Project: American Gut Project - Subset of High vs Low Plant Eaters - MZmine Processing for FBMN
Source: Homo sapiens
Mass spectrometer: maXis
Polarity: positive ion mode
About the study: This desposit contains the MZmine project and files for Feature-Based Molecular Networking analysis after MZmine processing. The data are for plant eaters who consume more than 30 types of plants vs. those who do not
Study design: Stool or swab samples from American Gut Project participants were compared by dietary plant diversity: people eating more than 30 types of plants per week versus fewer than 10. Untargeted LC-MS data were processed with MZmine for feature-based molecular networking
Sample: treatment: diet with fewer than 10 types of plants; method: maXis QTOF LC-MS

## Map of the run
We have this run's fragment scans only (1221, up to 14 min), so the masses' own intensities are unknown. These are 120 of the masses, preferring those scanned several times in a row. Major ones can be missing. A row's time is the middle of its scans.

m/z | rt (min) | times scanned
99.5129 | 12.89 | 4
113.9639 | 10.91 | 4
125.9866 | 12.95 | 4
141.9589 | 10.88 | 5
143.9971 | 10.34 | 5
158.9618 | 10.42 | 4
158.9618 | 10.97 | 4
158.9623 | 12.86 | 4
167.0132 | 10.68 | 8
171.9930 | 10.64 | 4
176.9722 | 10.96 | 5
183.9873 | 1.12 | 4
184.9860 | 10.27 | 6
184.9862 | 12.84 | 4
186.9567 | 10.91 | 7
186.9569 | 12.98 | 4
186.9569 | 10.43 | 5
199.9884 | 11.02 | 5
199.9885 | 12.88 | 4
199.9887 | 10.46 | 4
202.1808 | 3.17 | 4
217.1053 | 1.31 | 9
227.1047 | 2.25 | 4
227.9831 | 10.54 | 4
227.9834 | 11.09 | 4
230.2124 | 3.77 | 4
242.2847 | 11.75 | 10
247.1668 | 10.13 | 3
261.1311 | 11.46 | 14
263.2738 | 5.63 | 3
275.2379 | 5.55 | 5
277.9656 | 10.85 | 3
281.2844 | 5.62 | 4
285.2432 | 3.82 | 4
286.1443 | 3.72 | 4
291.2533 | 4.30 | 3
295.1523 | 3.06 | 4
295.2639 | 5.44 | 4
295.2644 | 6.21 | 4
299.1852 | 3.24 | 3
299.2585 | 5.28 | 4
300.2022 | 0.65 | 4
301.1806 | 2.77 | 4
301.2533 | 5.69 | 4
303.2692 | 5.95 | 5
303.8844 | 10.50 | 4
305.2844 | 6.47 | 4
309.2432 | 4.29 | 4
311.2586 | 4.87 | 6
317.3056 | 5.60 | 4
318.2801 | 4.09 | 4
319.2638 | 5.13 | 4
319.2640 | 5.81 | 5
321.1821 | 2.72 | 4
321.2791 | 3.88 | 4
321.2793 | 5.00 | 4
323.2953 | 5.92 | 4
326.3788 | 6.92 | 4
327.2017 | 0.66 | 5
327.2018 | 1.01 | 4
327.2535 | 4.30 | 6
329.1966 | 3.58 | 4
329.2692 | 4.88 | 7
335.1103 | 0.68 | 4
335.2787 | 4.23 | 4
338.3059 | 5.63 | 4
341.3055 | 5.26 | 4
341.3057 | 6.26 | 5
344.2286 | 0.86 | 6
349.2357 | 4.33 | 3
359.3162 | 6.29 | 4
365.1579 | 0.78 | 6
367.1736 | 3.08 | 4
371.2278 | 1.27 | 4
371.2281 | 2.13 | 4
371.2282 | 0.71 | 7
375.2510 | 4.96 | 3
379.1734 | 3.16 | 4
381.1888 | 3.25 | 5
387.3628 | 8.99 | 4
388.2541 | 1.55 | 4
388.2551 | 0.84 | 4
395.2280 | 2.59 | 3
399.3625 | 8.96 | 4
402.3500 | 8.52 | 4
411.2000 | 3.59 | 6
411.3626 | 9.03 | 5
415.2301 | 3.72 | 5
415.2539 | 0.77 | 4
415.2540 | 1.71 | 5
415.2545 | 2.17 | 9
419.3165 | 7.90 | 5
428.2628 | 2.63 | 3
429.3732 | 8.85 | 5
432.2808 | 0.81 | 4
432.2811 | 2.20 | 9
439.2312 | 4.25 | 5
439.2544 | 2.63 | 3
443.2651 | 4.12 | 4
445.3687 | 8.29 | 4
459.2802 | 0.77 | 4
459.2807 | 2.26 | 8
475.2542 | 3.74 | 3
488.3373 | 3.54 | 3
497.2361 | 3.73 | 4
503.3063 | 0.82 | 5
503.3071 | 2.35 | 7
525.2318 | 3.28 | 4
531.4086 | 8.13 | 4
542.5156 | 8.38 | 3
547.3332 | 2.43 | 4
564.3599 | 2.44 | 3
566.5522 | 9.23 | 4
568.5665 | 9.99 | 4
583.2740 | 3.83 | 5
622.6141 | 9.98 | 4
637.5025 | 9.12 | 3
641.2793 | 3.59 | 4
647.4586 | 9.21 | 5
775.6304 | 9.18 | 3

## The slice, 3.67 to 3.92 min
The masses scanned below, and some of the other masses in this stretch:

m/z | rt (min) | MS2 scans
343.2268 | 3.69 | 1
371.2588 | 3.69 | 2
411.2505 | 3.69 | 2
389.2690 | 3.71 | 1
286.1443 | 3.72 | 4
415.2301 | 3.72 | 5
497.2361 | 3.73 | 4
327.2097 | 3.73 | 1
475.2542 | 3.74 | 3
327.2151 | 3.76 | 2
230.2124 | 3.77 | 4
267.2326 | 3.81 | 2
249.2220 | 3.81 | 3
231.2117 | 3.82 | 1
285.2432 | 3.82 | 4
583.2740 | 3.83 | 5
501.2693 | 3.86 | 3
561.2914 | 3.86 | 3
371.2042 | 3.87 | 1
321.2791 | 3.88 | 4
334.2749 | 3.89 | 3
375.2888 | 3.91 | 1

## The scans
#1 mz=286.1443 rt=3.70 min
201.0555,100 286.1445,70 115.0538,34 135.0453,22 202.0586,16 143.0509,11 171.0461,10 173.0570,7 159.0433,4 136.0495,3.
Ion formula C17H20NO3+; adduct and structure open. This scan alone may not settle the call. Confidence 0.98.
Annotated peaks:
286.1445: C17H20NO3+ precursor
201.0555: C12H9O3+ loss of C5H11N
135.0453: C8H7O2+
115.0538: C9H7+

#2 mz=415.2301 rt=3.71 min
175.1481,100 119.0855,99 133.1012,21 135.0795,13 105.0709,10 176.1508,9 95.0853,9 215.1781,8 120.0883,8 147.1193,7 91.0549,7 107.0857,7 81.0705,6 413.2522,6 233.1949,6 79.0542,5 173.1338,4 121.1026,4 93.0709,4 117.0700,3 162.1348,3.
Low-mass fragments fit 133.1012 C10H13+, 119.0855 C9H11+, 107.0857 C8H11+, 95.0853 C7H11+, 91.0549 C7H7+, 81.0705 C6H9+.

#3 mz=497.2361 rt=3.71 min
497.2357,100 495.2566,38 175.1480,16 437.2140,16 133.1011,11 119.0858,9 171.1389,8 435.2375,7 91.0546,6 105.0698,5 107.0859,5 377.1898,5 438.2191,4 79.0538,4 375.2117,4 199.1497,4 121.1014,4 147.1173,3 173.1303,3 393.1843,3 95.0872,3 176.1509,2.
Best ion formula, uncertain: C23H38NaO10+. Confidence 0.68.
Annotated peaks:
497.2357: C23H38NaO10+ precursor
437.2140: C21H34NaO8+ loss of C2H4O2
435.2375: C22H36NaO7+ loss of CH2O3
175.1480: C13H19+
171.1389: C10H19O2+
147.1173: C11H15+
133.1011: C10H13+
121.1014: C9H13+
119.0858: C9H11+
107.0859: C8H11+
105.0698: C8H9+
91.0546: C7H7+
79.0538: C6H7+

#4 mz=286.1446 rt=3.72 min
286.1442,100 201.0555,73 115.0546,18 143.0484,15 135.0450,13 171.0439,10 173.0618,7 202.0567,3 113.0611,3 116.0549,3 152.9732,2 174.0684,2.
Ion formula C17H20NO3+; adduct and structure open. This scan alone may not settle the call. Confidence 0.94.
Annotated peaks:
286.1442: C17H20NO3+ precursor
201.0555: C12H9O3+ loss of C5H11N
171.0439: C11H7O2+
135.0450: C8H7O2+
115.0546: C9H7+

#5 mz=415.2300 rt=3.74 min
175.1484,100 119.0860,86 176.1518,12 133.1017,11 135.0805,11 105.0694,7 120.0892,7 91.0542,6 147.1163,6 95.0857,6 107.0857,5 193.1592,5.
Low-mass fragments fit 135.0805 C9H11O+, 133.1017 C10H13+, 119.0860 C9H11+, 107.0857 C8H11+, 95.0857 C7H11+, 91.0542 C7H7+.

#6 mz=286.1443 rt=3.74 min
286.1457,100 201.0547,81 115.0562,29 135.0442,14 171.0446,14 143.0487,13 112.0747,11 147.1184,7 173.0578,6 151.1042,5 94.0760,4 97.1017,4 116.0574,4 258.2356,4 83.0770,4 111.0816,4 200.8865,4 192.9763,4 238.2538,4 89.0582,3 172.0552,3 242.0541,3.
Ion formula C17H20NO3+; adduct and structure open. Confidence 0.98. Class: Benzodioxoles. This scan alone may not settle the call.
Annotated peaks:
286.1457: C17H20NO3+ precursor
201.0547: C12H9O3+ loss of C5H11N
171.0446: C11H7O2+
143.0487: C10H7O+
135.0442: C8H7O2+
111.0816: C7H11O+
97.1017: C7H13+

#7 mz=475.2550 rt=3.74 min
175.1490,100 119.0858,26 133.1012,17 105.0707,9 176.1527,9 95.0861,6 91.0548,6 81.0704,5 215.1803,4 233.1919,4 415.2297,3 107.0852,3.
Formula only (level 4): C23H38O10, [M+H]+.
Annotated peaks:
175.1490: C13H19+
133.1012: C10H13+
119.0858: C9H11+
105.0707: C8H9+
95.0861: C7H11+
91.0548: C7H7+
81.0704: C6H9+

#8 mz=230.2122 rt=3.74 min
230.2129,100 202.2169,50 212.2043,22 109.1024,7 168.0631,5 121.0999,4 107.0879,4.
Best ion formula, uncertain: C13H28NO2+. This scan alone may not settle the call. Confidence 0.89.
Annotated peaks:
230.2129: C13H28NO2+ precursor
202.2169: C12H28NO+ loss of CO

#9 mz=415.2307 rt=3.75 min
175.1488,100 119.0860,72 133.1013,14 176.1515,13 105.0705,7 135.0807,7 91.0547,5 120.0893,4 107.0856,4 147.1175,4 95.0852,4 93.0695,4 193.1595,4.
Candidate ion formulas, none certain: C19H36NaO8+, score 0.31. Low-mass fragments fit 135.0807 C9H11O+, 133.1013 C10H13+, 119.0860 C9H11+, 105.0705 C8H9+.

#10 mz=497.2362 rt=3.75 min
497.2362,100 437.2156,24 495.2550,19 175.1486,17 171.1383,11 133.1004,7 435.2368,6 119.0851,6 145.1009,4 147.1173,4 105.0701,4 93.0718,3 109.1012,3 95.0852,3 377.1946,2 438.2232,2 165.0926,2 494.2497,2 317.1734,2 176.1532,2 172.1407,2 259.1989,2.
Elutes with scan 7, and the two masses fit one molecule, C23H38O10, as [M+H]+ there and [M+Na]+ here. The ion is then C23H38NaO10+.
Annotated peaks:
497.2362: C23H38NaO10+ precursor
438.2232: C21H35NaO8+•
437.2156: C21H34NaO8+ loss of C2H4O2
435.2368: C22H36NaO7+ loss of CH2O3
377.1946: C19H30NaO6+
317.1734: C17H26NaO4+
175.1486: C13H19+
171.1383: C10H19O2+
147.1173: C11H15+
145.1009: C11H13+
119.0851: C9H11+
109.1012: C8H13+
105.0701: C8H9+
95.0852: C7H11+

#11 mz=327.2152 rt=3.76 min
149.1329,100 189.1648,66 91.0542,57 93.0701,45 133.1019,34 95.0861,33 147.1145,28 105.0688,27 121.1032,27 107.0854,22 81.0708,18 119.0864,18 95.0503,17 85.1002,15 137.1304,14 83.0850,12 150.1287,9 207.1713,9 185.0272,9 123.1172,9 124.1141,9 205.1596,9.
Low-mass fragments fit 149.1329 C11H17+, 133.1019 C10H13+, 123.1172 C9H15+, 107.0854 C8H11+, 95.0861 C7H11+, 93.0701 C7H9+, 91.0542 C7H7+.

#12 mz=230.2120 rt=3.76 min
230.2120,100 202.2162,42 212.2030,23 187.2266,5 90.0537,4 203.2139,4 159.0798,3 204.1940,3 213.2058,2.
C13H28NO2+; most likely C13H27NO2 as [M+H]+. No structure assigned. This scan alone may not settle the call. Confidence 0.89.
Annotated peaks:
230.2120: C13H28NO2+ precursor
202.2162: C12H28NO+ loss of CO

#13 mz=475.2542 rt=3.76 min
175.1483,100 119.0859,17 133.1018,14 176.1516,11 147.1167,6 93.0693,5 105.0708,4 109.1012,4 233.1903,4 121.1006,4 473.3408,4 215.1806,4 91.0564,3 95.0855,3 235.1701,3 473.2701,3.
C23H39O10+ fits the precursor's mass; [M+H]+ of C23H38O10. Structure not assigned.
Annotated peaks:
175.1483: C13H19+
147.1167: C11H15+
133.1018: C10H13+
119.0859: C9H11+
93.0693: C7H9+

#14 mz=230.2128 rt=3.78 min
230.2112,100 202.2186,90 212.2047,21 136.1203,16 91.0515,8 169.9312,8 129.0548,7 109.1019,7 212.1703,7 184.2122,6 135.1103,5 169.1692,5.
Losses from the precursor: CO to 202.2186.

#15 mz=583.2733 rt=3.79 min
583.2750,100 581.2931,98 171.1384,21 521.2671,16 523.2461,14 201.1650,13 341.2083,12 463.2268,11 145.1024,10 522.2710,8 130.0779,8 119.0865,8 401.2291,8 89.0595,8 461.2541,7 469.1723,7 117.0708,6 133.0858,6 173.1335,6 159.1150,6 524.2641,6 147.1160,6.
Best ion formula, uncertain: C27H44NaO12+. This scan alone may not settle the call.

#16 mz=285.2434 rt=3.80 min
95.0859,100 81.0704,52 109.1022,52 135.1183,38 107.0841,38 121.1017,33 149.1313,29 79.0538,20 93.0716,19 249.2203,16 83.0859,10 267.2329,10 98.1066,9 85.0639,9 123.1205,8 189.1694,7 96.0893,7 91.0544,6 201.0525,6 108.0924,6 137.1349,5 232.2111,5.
Best ion formula, uncertain: C17H33O3+. This scan alone may not settle the call. Confidence 0.66.
Annotated peaks:
267.2329: C17H31O2+ loss of H2O
121.1017: C9H13+
109.1022: C8H13+
95.0859: C7H11+
91.0544: C7H7+
83.0859: C6H11+
81.0704: C6H9+
79.0538: C6H7+

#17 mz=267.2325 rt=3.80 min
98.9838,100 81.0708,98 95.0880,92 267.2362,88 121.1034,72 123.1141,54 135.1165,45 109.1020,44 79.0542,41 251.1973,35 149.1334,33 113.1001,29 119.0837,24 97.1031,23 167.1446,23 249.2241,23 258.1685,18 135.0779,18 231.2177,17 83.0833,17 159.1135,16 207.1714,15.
Low-mass fragments fit 79.0542 C6H7+.

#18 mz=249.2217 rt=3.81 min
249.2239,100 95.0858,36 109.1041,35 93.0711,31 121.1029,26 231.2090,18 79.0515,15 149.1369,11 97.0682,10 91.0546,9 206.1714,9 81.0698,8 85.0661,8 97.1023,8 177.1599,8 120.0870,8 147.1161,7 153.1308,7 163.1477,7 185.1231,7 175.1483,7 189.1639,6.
Low-mass fragments fit 95.0858 C7H11+, 91.0546 C7H7+, 81.0698 C6H9+.

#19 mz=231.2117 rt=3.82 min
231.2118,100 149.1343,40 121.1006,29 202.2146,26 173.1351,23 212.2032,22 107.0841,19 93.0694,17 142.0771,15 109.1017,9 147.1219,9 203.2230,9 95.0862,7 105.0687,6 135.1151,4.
Best ion formula, uncertain: C17H27+. This ion alone may not settle the call.

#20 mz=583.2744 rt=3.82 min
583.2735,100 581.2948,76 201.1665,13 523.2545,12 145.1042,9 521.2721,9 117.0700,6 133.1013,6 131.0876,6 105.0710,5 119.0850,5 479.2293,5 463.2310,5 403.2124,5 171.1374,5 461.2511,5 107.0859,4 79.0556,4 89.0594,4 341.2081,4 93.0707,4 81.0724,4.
Best ion formula, uncertain: C27H44NaO12+. This scan alone may not settle the call.

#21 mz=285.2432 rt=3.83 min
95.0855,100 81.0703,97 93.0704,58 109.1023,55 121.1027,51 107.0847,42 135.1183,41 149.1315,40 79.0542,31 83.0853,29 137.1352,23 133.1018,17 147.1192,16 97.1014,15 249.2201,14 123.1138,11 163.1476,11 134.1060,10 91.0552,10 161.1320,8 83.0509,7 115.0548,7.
Ion formula C17H33O3+; adduct and structure open. This scan alone may not settle the call. Confidence 0.91.
Annotated peaks:
133.1018: C10H13+
109.1023: C8H13+
97.1014: C7H13+
95.0855: C7H11+
93.0704: C7H9+
91.0552: C7H7+
83.0853: C6H11+
81.0703: C6H9+
79.0542: C6H7+

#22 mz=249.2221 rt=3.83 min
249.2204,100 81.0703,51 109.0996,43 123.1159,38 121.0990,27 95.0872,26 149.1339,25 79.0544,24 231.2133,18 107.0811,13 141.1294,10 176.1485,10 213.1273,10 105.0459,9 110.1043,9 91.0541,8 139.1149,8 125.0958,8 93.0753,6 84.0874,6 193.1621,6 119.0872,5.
Best ion formula, uncertain: C17H29O+.

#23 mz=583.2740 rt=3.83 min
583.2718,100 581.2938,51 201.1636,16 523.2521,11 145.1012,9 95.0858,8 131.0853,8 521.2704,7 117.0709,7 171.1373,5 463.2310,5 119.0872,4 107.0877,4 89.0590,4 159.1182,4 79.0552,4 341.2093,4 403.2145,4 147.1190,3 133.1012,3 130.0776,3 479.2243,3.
Losses from the precursor: C2H4O2 to 523.2521. Low-mass fragments fit 145.1012 C11H13+, 133.1012 C10H13+, 131.0853 C10H11+, 95.0858 C7H11+.

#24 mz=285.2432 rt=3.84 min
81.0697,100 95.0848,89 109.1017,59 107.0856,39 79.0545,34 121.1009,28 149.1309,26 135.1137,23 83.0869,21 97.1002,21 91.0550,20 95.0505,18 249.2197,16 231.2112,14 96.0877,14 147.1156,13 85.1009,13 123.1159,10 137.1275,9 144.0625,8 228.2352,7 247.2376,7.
Ion formula C17H33O3+; adduct and structure open. This scan alone may not settle the call. Confidence 0.92.
Annotated peaks:
231.2112: C17H27+ loss of 3 H2O
121.1009: C9H13+
109.1017: C8H13+
107.0856: C8H11+
95.0848: C7H11+
91.0550: C7H7+
85.1009: C6H13+
81.0697: C6H9+
79.0545: C6H7+

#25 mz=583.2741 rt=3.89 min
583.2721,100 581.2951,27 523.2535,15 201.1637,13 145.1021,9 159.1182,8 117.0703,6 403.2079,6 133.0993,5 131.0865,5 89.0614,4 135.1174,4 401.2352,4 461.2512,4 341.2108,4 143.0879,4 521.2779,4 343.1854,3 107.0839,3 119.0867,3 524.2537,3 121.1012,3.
Losses from the precursor: C2H4O2 to 523.2535. Low-mass fragments fit 135.1174 C10H15+, 121.1012 C9H13+, 117.0703 C9H9+.

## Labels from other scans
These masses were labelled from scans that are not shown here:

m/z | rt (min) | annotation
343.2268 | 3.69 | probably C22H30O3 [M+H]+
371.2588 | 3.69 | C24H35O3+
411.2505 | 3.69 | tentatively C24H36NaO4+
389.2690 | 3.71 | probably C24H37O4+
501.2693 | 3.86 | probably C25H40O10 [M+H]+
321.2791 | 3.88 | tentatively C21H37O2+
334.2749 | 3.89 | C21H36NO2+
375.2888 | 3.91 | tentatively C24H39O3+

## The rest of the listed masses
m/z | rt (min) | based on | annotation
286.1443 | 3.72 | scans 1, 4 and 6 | probably C17H20NO3+
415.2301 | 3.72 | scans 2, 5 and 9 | not assigned
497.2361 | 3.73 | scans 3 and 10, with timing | probably [M+Na]+ of the molecule that gives 475.2542 (C23H38O10)
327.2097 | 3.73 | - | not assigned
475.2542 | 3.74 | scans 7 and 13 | probably C23H38O10 [M+H]+
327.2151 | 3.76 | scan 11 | not assigned
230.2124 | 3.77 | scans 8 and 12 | probably C13H27NO2 [M+H]+
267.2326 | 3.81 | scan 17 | not assigned
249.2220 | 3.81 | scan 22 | tentatively C17H29O+
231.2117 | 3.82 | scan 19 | tentatively C17H27+
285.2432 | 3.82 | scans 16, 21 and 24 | tentatively C17H33O3+
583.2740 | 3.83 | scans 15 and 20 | tentatively C27H44NaO12+
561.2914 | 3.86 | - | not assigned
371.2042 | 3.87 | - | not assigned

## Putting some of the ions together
- At 3.74 min, 2 masses probably come from one molecule, C23H38O10: 475.2542 [M+H]+ and 497.2361 [M+Na]+.